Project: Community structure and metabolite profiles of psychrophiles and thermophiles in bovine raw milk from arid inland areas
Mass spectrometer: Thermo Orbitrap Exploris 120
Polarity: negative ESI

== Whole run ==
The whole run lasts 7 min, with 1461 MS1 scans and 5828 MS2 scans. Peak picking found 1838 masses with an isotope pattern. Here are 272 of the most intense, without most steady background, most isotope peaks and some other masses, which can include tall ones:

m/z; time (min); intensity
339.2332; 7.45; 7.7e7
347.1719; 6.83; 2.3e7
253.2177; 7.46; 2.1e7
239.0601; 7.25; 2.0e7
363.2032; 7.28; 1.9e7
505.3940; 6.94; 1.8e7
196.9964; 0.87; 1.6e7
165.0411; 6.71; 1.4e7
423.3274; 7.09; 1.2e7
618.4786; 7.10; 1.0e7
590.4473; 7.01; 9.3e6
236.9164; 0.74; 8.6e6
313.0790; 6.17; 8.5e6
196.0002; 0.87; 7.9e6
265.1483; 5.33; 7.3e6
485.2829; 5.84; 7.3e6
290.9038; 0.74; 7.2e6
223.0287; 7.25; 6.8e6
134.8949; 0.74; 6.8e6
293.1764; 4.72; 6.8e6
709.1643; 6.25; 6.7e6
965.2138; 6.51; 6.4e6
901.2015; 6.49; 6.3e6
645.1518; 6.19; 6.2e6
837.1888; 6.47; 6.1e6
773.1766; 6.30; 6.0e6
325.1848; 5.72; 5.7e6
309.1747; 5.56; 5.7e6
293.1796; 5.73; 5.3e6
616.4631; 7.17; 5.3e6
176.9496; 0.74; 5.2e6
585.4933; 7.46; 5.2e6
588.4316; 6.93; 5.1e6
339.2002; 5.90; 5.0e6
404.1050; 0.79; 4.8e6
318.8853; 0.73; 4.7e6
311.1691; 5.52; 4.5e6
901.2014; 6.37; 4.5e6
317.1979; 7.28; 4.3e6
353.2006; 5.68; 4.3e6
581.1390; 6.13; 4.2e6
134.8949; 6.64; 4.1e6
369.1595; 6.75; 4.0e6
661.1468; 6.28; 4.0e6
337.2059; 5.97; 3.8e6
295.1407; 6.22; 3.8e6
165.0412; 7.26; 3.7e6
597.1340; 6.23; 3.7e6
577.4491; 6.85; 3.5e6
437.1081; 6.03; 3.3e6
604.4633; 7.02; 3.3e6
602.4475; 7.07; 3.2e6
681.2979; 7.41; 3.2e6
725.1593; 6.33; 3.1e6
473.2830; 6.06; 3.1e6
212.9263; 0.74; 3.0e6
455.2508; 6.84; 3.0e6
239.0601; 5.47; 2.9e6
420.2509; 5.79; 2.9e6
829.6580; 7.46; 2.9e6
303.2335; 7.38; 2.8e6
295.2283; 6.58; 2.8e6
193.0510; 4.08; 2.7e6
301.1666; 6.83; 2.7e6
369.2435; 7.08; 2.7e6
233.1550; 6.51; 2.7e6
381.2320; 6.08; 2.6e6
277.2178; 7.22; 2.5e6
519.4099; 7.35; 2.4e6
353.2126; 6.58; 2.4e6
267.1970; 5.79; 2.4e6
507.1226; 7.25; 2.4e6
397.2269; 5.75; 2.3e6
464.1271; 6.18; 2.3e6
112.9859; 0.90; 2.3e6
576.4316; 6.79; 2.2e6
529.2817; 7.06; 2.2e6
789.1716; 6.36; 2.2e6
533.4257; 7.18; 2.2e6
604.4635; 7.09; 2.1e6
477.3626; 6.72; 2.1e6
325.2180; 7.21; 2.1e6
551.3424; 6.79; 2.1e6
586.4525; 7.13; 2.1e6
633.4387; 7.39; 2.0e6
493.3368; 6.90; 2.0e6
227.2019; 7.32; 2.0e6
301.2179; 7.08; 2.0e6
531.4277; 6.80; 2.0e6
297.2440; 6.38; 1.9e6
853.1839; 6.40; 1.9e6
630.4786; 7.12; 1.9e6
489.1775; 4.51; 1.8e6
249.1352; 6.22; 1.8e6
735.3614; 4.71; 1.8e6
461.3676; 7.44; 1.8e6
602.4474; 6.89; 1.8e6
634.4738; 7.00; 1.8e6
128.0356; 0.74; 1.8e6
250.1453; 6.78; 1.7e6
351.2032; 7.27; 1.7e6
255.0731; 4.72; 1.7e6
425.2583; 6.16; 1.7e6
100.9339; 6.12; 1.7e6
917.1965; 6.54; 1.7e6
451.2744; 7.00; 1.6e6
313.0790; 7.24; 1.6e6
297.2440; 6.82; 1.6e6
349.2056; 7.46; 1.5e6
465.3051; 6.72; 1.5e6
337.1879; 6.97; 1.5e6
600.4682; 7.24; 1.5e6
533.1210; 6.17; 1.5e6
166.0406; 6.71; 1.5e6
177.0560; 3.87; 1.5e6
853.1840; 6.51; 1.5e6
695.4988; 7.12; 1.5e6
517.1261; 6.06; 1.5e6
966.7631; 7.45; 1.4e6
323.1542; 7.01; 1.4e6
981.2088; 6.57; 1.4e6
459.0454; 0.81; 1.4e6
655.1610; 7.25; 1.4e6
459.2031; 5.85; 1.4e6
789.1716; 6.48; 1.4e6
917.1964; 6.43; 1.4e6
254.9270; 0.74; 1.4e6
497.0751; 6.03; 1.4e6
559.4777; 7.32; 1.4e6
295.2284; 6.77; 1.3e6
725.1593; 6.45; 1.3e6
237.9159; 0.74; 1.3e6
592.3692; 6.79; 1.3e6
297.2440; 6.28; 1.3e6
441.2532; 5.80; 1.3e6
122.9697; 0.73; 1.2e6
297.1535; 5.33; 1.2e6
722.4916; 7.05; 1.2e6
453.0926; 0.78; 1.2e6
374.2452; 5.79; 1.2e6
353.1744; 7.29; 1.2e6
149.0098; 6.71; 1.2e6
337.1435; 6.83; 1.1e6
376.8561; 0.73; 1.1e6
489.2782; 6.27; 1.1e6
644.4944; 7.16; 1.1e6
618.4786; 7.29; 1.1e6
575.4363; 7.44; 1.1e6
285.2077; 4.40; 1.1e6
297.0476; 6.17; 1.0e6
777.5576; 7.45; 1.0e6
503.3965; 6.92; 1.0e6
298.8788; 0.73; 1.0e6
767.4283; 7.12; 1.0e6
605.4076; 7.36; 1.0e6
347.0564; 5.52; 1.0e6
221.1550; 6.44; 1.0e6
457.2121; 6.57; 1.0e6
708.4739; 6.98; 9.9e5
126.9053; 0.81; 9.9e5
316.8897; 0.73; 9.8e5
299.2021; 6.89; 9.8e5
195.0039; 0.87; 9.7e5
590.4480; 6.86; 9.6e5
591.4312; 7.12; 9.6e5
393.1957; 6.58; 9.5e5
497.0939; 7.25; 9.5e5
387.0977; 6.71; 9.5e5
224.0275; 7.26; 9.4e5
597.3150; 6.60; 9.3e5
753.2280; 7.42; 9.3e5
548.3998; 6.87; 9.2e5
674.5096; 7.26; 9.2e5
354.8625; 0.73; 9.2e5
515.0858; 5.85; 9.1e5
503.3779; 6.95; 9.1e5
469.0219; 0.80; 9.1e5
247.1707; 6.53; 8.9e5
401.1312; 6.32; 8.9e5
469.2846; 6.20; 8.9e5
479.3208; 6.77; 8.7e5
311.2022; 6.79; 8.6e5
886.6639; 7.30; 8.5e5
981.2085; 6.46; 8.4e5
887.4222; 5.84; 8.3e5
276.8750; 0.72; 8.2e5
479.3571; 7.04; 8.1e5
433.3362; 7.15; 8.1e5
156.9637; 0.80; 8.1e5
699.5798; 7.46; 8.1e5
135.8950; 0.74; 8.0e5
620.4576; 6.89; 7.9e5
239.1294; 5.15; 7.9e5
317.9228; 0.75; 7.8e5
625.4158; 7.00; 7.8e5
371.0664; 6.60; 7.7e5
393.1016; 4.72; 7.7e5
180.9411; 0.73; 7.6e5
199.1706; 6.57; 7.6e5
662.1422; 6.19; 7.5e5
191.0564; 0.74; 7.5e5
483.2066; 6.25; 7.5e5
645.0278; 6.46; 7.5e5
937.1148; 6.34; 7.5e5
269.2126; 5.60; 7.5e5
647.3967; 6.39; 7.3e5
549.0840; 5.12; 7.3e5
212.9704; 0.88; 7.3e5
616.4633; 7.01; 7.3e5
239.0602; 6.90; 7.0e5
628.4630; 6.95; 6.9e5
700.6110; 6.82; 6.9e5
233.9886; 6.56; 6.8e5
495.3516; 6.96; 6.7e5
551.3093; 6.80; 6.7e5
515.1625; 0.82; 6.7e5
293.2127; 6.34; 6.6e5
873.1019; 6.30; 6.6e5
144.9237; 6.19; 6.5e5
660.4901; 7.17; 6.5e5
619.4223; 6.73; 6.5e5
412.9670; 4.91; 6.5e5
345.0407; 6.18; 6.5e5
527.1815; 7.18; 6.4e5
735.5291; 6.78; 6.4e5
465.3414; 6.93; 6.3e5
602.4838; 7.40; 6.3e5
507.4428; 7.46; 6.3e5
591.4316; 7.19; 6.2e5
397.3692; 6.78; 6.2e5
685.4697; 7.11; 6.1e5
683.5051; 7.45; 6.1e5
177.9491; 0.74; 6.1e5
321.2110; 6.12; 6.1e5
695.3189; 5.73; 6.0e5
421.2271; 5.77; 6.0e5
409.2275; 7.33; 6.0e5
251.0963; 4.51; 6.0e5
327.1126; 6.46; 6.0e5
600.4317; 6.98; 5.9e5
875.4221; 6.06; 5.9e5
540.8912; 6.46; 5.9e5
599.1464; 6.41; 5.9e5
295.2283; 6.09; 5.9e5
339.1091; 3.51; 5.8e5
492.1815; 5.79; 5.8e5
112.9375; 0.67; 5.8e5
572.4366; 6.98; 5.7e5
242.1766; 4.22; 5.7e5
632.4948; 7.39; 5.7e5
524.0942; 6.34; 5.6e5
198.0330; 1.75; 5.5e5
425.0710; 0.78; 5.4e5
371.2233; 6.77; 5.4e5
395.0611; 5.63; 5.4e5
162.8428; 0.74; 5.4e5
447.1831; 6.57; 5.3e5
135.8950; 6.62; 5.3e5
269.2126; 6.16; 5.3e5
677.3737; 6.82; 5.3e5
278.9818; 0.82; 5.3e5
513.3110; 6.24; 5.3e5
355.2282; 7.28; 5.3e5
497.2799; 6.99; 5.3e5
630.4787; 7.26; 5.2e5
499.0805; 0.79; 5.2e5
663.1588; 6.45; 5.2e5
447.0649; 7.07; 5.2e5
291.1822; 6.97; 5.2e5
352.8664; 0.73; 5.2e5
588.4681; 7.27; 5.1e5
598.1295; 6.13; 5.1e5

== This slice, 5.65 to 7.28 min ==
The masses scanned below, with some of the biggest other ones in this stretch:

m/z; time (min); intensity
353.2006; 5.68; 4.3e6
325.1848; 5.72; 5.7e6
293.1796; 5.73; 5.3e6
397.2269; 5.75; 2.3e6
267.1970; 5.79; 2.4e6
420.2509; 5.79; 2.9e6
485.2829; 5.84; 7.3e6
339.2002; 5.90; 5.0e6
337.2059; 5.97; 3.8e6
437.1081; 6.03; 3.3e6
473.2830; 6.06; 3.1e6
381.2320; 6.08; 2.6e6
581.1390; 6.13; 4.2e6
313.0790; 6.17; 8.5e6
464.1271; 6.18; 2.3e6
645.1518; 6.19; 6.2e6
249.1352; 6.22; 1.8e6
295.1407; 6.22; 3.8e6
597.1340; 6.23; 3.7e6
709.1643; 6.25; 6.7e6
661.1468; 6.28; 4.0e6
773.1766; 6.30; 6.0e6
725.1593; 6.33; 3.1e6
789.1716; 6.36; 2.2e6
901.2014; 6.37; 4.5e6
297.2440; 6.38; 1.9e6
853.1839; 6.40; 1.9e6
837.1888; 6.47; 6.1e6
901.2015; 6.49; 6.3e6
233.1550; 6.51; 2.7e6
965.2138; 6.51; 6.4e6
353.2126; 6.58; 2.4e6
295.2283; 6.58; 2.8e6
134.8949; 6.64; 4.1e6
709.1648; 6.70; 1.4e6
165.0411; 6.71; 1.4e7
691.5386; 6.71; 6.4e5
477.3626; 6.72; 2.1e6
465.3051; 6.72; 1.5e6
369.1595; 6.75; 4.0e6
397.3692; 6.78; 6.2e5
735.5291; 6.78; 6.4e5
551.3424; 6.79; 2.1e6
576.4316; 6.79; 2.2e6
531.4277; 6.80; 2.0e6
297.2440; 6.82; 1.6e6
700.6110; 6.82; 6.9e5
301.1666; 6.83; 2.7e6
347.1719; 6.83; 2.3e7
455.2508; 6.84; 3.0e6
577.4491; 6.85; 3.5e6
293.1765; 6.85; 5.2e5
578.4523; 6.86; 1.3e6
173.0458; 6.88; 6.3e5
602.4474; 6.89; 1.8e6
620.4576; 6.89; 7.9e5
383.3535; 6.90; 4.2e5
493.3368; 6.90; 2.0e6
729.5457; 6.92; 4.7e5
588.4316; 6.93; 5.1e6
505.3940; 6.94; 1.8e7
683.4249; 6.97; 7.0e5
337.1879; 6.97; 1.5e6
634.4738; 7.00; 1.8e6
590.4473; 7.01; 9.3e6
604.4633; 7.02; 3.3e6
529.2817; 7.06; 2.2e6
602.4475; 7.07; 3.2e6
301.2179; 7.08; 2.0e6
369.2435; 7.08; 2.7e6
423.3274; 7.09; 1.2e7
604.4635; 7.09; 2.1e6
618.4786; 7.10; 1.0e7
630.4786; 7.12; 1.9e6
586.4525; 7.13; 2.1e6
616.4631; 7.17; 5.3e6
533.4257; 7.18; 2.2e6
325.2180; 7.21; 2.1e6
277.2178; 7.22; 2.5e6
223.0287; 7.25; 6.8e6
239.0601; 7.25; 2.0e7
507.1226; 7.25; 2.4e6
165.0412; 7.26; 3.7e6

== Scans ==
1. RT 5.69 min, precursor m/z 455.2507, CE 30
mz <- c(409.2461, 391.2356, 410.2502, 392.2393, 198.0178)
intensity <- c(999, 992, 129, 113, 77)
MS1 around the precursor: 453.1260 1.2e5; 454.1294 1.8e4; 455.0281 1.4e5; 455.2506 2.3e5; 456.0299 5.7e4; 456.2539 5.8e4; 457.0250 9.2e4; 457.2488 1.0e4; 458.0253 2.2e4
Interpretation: Mass differences fit CH2O2 to 409.2461, CH2O2 + H2O to 391.2356.

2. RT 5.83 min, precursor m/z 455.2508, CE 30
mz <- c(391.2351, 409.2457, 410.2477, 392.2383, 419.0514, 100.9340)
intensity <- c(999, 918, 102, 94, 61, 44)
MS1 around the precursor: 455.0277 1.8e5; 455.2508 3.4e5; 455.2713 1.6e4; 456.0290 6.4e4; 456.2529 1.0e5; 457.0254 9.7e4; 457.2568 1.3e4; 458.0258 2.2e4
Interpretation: Ranked ion formulas (unconfirmed): C23H40N2O3PS- 0.11. Mass differences fit CH2O2 to 409.2457, CH2O2 + H2O to 391.2351.

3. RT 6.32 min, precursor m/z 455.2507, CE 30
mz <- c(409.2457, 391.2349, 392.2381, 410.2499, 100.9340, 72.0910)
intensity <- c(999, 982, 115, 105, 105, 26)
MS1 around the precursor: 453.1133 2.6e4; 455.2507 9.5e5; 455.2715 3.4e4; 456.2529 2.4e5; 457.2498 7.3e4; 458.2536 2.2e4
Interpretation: Mass differences fit CH2O2 to 409.2457, CH2O2 + H2O to 391.2349.

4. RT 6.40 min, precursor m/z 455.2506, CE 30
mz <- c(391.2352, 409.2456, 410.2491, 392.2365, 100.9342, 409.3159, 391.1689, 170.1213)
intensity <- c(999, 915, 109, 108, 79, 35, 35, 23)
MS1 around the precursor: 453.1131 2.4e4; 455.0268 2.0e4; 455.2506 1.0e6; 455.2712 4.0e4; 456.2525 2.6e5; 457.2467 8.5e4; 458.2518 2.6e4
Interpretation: Mass differences fit CH2O2 to 409.2456, CH2O2 + H2O to 391.2352.

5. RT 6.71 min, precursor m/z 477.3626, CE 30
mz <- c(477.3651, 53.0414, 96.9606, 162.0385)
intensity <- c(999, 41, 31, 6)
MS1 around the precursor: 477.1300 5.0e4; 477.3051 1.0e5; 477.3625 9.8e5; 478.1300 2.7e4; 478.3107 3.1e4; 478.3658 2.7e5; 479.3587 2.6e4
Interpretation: Tentative composition C26H53O5S-.

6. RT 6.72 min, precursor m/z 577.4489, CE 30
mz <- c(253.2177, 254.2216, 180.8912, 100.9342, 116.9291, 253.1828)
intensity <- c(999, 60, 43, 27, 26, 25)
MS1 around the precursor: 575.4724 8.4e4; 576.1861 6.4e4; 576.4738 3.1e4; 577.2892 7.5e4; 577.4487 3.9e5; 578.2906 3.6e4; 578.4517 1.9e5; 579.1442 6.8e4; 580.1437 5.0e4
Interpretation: Tentative composition C35H61O6-.
Chance of each structure for C35H62O6 [M-H]-:
  CCCCCCCCCCC=CCCC(O)C(O)CCC=CCCC(O)CCCCCC(O)CC1=CC(C)OC1=O, p=0.14
  Neoannonin, CCCCCCCCCCC(O)C1CCC(C2CCC(C(O)CCCCCCCCCCC3=CC(C)OC3=O)O2)O1, p=0.08
  not listed, p=0.78
Assigned peaks:
  253.2177 C16H29O2-

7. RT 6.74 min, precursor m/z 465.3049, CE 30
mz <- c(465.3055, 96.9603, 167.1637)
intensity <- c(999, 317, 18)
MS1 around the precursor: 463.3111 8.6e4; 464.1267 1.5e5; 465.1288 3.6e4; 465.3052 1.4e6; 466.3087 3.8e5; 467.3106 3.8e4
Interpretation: C27H45O4S-; most likely C27H46O4S as [M-H]-. No structure assigned. Class: Steroids and steroid derivatives. This scan alone may not settle the call.
Chance of each structure for C27H46O4S [M-H]-:
  cholesterol sulfate, CC(C)CCCC(C)C1CCC2C3CC=C4CC(OS(=O)(=O)O)CCC4(C)C3CCC12C, p=0.36
  CC(CCC(C)(C)C)C1CCC2C3CC=C4CC(OS(=O)(=O)O)CCC4(C)C3CCC12C, p=0.08
  CC(C)CCCC(C)C1CC2C3CC=C4CC(OS(=O)(=O)O)CCC4(C)C3CCC2(C)C1, p=0.07
  CC(C)CCCC(C)C1CCC2C3CC=C4CCCC(OS(=O)(=O)O)C4(C)C3CCC12C, p=0.04
  CCCCCCCCC1CCC2C3CC=C4CC(OS(=O)(=O)O)CCC4(C)C3CCC12C, p=0.04
  not listed, p=0.41
Assigned peaks:
  96.9603 HO4S-
  465.3055 precursor

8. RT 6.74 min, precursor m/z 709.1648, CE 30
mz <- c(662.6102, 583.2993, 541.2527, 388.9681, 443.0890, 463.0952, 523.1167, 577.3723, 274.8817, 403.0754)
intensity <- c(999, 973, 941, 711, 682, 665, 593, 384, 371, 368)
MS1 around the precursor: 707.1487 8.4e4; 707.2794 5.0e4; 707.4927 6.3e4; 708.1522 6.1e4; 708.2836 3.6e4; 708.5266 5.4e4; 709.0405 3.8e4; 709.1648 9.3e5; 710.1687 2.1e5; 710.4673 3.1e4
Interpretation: Unknown.

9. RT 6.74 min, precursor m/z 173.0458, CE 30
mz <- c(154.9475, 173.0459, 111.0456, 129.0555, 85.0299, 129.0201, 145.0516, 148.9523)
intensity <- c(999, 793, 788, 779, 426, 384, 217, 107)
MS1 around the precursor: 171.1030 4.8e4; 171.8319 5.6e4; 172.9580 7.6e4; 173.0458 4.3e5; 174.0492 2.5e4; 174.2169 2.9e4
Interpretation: C7H9O5-; most likely C7H10O5 as [M-H]-. No structure assigned.
Chance of each structure for C7H10O5 [M-H]-:
  2-Oxoheptanedioic acid, O=C(O)CCCCC(=O)C(=O)O, p=0.30
  C=C(C(=O)O)C(O)CCC(=O)O (in silico), p=0.05
  2-(2-oxoethyl)pentanedioic acid, O=CCC(CCC(=O)O)C(=O)O, p=0.04
  O=C(O)CCC1OC(=O)CC1O (in silico), p=0.03
  not listed, p=0.58
Assigned peaks:
  85.0299 C4H5O2-
  111.0456 C6H7O2-
  129.0201 C5H5O4-
  129.0555 C6H9O3-
  145.0516 C6H9O4-
  173.0459 precursor

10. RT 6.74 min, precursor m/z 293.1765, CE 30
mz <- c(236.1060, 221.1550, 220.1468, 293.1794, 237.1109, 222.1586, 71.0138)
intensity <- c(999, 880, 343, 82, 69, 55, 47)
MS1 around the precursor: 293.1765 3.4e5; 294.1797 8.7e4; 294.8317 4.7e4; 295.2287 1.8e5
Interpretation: Tentatively CC(C)(C)C1=CC(O)(CCC(=O)O)C=C(C(C)(C)C)C1=O or a related isomer (C17H26O4, [M-H]-). Class: Prenol lipids.
Chance of each structure for C17H26O4 [M-H]-:
  CC(C)(C)C1=CC(O)(CCC(=O)O)C=C(C(C)(C)C)C1=O, p=0.40
  2-(3,5-ditert-butyl-4-hydroxyphenoxy)propanoic acid, CC(Oc1cc(C(C)(C)C)c(O)c(C(C)(C)C)c1)C(=O)O, p=0.10
  not listed, p=0.50
Assigned peaks:
  71.0138 C3H3O2-
  220.1468 C14H20O2-•
  221.1550 C14H21O2-
  236.1060 C13H16O4-•
  293.1794 precursor

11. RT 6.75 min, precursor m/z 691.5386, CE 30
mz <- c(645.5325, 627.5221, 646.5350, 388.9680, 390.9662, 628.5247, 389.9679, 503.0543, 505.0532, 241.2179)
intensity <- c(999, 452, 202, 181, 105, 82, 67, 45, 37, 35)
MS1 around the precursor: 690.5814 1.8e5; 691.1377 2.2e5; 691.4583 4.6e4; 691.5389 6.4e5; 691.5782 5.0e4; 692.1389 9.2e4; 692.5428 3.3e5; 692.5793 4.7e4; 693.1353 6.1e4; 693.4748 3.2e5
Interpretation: Likely inorganic or metal-containing ion.

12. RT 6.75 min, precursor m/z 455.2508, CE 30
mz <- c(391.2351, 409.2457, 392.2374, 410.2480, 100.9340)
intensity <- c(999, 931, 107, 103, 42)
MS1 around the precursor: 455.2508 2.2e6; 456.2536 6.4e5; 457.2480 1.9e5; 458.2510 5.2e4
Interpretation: Mass differences fit CH2O2 to 409.2457, CH2O2 + H2O to 391.2351.

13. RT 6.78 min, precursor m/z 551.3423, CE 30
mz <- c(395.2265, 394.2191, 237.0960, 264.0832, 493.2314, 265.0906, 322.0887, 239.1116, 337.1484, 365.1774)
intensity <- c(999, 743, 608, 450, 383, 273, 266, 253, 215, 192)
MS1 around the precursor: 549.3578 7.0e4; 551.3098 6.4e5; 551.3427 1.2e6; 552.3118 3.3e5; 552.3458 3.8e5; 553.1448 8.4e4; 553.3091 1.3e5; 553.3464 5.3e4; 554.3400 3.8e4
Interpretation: C31H51O6S-; most likely C31H52O6S as [M-H]-. No structure assigned.
Assigned peaks:
  237.0960 C13H17O2S-
  239.1116 C13H19O2S-
  264.0832 C14H16O3S-•
  265.0906 C14H17O3S-
  322.0887 C16H18O5S-•
  337.1484 C18H25O4S-
  394.2191 C22H34O4S-•
  395.2265 C22H35O4S-

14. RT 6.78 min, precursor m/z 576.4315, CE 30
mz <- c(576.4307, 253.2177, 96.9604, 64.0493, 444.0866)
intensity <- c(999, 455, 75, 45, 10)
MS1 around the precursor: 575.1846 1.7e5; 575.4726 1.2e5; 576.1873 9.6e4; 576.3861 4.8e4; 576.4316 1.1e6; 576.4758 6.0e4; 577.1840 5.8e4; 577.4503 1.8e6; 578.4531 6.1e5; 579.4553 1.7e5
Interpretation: Ranked ion formulas (unconfirmed): C31H62NO6S- 0.33.

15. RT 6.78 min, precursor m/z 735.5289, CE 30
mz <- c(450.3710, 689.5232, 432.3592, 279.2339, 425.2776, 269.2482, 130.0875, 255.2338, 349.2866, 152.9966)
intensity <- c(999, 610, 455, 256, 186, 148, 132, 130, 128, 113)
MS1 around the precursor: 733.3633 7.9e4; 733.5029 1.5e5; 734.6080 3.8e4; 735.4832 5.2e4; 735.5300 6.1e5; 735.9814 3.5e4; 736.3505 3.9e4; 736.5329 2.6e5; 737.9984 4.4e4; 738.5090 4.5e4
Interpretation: Mass differences fit CH2O2 to 689.5232.

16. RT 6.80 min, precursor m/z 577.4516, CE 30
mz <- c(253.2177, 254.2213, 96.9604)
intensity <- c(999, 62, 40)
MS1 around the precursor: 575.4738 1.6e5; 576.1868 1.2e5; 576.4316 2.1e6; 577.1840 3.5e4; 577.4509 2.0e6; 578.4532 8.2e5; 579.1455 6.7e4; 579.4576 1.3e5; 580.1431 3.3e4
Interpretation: Composition C35H61O6-; not identified further.
Assigned peaks:
  253.2177 C16H29O2-

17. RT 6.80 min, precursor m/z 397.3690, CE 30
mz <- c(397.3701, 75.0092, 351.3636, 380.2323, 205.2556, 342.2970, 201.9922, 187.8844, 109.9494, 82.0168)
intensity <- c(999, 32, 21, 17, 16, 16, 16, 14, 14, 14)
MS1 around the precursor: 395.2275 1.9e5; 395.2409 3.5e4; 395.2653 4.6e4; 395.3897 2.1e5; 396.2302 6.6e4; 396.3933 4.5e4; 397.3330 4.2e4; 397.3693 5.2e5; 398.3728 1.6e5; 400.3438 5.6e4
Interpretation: Tentative composition C25H49O3-.

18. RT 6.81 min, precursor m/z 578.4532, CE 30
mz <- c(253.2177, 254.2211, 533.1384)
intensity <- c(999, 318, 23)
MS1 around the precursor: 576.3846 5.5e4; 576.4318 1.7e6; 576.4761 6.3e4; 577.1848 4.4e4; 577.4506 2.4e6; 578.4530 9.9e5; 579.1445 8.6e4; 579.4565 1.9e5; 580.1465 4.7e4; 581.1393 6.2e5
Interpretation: Composition C35H61O6-; not identified further. The selected precursor is its M+1 isotope peak.

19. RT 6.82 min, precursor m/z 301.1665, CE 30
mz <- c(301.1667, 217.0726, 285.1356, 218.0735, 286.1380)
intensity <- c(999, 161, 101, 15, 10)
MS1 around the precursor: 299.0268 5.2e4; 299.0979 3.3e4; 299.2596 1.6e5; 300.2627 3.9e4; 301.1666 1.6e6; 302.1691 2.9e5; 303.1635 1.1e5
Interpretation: Tentative composition C15H25O6-. Another ion of the same compound would help confirm this.
Assigned peaks:
  217.0726 C9H13O6-
  285.1356 C14H21O6-
  301.1667 precursor

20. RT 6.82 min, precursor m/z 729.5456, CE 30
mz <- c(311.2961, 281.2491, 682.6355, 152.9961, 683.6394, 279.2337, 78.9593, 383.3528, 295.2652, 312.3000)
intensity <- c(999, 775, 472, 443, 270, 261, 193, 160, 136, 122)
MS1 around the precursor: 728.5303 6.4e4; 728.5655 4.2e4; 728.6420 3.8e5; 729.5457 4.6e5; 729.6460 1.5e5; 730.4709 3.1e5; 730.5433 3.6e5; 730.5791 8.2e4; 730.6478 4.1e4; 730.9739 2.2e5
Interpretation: phosphatidic acid; PA 18:1_20:0; C41H79O8P; [M-H]-.
Assigned peaks:
  78.9593 O3P-
  152.9961 C3H6O5P-
  279.2337 C18H31O2-
  281.2491 C18H33O2-
  295.2652 C19H35O2-
  311.2961 C20H39O2-
  383.3528 C24H47O3-

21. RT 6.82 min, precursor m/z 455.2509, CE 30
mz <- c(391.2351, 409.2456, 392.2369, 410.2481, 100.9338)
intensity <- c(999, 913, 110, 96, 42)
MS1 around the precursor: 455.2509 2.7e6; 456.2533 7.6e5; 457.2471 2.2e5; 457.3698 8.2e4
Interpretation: Ranked ion formulas (unconfirmed): C23H40N2O3PS- 0.09. Mass differences fit CH2O2 to 409.2456, CH2O2 + H2O to 391.2351.

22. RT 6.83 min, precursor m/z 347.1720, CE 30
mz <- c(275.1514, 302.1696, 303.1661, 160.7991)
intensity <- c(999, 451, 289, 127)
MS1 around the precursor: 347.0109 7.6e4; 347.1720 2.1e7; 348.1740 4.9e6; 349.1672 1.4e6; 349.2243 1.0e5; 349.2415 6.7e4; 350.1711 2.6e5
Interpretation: Elutes with scan 19, and the two masses fit one molecule, C15H26O6, as [M-H]- there and [M+HCOO]- here. That would make the ion C16H27O8-.
Assigned peaks:
  275.1514 C13H23O6-

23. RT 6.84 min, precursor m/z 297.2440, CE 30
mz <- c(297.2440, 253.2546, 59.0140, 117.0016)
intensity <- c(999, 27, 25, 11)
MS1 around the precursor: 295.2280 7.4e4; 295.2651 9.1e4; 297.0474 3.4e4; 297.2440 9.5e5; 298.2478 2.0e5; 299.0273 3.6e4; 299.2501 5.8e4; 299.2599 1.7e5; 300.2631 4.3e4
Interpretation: C18H33O3-; most likely C18H34O3 as [M-H]-. No structure assigned.
Chance of each structure for C18H34O3 [M-H]-:
  3-pentadecyloxirane-2-carboxylic acid, CCCCCCCCCCCCCCCC1OC1C(=O)O, p=0.40
  not listed, p=0.60
Assigned peaks:
  59.0140 C2H3O2-
  253.2546 C17H33O-
  297.2440 precursor

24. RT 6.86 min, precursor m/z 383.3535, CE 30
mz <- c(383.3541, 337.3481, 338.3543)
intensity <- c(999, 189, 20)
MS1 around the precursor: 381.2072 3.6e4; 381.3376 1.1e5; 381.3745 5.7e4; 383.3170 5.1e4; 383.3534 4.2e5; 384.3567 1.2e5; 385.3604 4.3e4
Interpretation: Composition C24H47O3-; not identified further. Class: Fatty Acyls.
Assigned peaks:
  337.3481 C23H45O-
  383.3541 precursor

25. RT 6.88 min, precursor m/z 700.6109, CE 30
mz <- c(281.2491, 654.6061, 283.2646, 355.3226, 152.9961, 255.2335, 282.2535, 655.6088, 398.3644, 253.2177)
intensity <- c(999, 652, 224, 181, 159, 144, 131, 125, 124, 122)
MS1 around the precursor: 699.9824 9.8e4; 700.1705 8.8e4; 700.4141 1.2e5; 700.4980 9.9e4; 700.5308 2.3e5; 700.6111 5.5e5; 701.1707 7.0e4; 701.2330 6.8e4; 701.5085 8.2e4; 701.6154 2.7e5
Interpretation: Composition C41H82NO7-; not identified further. Class: Sphingolipids.
Assigned peaks:
  253.2177 C16H29O2-
  255.2335 C16H31O2-
  281.2491 C18H33O2-
  283.2646 C18H35O2-
  355.3226 C22H43O3-
  398.3644 C24H48NO3-
  654.6061 C40H80NO5-

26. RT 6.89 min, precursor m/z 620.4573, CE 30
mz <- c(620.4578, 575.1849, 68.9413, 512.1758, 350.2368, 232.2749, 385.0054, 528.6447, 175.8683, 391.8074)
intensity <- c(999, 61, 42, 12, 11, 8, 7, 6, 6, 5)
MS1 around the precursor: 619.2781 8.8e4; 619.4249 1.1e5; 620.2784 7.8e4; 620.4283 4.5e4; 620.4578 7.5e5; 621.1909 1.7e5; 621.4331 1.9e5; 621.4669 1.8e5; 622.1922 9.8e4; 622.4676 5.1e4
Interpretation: Tentative composition C33H66NO7S-. Another ion of the same compound would help confirm this.

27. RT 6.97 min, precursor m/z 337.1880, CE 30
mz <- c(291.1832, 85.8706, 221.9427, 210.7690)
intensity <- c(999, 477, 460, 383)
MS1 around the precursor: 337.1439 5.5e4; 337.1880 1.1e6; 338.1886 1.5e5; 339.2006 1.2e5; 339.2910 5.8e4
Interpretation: Tentative composition C15H29O8-.

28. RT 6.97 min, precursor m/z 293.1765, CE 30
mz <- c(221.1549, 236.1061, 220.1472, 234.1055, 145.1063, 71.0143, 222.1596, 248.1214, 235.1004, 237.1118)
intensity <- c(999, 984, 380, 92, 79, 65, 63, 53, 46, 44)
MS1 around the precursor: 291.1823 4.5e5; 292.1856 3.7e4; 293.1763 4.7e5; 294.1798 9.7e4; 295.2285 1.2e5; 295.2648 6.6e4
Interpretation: Tentatively CC(C)(C)C1=CC(O)(CCC(=O)O)C=C(C(C)(C)C)C1=O or a related isomer (C17H26O4, [M-H]-).
Chance of each structure for C17H26O4 [M-H]-:
  CC(C)(C)C1=CC(O)(CCC(=O)O)C=C(C(C)(C)C)C1=O, p=0.40
  2-(3,5-ditert-butyl-4-hydroxyphenoxy)propanoic acid, CC(Oc1cc(C(C)(C)C)c(O)c(C(C)(C)C)c1)C(=O)O, p=0.10
  not listed, p=0.50
Assigned peaks:
  71.0143 C3H3O2-
  220.1472 C14H20O2-•
  221.1549 C14H21O2-
  236.1061 C13H16O4-•

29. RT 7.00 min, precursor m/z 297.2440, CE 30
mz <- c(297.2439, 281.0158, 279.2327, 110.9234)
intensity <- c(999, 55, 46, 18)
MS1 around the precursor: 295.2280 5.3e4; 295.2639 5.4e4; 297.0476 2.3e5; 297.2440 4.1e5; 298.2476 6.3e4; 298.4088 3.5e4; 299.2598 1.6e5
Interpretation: C18H33O3-; most likely C18H34O3 as [M-H]-. No structure assigned.

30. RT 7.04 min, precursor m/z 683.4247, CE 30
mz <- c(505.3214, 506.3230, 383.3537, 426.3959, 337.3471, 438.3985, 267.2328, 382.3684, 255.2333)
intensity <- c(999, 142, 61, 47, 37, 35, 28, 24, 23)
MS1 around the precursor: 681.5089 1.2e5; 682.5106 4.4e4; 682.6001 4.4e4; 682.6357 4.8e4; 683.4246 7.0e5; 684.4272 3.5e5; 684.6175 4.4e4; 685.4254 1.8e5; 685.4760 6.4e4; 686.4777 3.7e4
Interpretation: Ranked ion formulas (unconfirmed): C34H59N4O10- 0.12.

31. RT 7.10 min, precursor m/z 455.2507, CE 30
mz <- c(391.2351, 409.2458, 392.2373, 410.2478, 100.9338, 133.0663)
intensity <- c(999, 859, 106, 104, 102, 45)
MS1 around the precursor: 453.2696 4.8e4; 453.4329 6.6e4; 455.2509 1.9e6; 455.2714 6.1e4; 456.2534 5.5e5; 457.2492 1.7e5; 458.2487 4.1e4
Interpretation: Mass differences fit CH2O2 to 409.2458, CH2O2 + H2O to 391.2351.

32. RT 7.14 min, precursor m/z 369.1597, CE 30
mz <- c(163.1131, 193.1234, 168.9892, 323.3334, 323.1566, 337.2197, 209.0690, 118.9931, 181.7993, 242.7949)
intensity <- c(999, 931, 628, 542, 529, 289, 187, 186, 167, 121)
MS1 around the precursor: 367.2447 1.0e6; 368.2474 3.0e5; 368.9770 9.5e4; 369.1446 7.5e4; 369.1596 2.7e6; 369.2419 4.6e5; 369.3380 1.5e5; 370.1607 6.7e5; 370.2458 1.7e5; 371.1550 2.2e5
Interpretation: Ranked ion formulas (unconfirmed): C17H26N2O5P- 0.13.

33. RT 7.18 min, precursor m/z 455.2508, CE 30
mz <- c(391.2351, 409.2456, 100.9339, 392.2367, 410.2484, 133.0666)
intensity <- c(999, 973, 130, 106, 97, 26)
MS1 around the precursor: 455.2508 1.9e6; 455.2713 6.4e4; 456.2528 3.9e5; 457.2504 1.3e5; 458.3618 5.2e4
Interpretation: Precursor ion composition C20H39O11-; no structure assigned.
Assigned peaks:
  391.2351 C19H35O8-
  409.2456 C19H37O9-

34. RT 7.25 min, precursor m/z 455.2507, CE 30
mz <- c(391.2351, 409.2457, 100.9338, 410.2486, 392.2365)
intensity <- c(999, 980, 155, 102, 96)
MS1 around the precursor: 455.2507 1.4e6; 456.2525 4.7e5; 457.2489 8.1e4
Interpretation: Ranked ion formulas (unconfirmed): C20H39O11- 0.78. Assuming C20H39O11-: assigned ions: 409.2457 C19H37O9-, 391.2351 C19H35O8-. Mass differences fit CH2O2 to 409.2457, CH2O2 + H2O to 391.2351.

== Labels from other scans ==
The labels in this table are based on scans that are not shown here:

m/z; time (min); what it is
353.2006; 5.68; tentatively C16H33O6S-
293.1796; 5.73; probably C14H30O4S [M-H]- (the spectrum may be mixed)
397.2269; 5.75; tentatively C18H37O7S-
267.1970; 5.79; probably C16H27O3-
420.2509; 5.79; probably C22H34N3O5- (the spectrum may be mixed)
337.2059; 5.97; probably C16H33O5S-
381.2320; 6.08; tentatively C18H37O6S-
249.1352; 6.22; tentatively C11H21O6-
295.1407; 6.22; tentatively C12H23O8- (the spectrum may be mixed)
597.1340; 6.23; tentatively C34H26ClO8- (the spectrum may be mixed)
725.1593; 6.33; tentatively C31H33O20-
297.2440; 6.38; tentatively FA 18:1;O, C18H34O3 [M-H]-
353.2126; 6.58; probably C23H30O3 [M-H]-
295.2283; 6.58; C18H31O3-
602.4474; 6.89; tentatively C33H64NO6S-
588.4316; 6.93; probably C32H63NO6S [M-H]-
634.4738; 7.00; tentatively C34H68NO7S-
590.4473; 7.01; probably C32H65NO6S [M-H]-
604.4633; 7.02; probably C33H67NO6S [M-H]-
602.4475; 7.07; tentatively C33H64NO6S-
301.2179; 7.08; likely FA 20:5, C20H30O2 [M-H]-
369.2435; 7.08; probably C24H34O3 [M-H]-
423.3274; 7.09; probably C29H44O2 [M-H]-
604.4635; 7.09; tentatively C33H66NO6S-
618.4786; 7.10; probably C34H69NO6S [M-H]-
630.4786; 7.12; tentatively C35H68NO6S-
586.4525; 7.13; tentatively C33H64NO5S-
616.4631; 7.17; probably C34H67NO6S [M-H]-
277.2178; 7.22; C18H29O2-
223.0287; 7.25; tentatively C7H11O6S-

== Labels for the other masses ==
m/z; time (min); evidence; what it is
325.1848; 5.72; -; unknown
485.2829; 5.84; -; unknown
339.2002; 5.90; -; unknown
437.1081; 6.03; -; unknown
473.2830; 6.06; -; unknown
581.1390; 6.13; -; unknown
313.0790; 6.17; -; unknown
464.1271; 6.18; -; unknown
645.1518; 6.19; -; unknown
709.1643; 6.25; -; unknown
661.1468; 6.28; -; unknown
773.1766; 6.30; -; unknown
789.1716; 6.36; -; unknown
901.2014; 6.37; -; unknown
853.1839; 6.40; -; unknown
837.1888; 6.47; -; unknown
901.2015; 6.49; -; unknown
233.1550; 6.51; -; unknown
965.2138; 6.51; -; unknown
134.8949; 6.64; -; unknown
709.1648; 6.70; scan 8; unknown
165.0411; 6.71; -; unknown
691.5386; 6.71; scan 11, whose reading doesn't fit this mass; unknown
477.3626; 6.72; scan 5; tentatively C26H53O5S-
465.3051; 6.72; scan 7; probably C27H46O4S [M-H]-
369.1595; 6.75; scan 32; unknown
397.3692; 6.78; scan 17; tentatively C25H49O3-
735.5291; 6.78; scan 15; unknown
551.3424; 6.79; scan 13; probably C31H52O6S [M-H]-
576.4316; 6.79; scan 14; unknown
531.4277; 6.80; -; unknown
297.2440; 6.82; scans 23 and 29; probably C18H34O3 [M-H]-
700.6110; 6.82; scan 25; C41H82NO7-
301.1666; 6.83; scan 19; tentatively C15H25O6-
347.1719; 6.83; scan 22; tentatively C16H27O8-
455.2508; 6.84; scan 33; C20H39O11-
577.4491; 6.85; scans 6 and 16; tentatively C35H61O6-
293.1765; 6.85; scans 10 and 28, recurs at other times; tentatively CC(C)(C)C1=CC(O)(CCC(=O)O)C=C(C(C)(C)C)C1=O or an isomer, C17H26O4 [M-H]-, usually a lab contaminant (perhaps background, or a peak's tail)
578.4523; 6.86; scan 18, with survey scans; probably an isotope peak of 577.4491
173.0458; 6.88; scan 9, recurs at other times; probably C7H10O5 [M-H]- (perhaps background, or a peak's tail)
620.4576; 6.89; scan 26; tentatively C33H66NO7S-
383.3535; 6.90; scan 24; C24H47O3-
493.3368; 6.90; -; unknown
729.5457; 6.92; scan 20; PA 18:1_20:0, C41H79O8P [M-H]-
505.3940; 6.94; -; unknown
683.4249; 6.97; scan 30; unknown
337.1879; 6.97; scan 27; tentatively C15H29O8-
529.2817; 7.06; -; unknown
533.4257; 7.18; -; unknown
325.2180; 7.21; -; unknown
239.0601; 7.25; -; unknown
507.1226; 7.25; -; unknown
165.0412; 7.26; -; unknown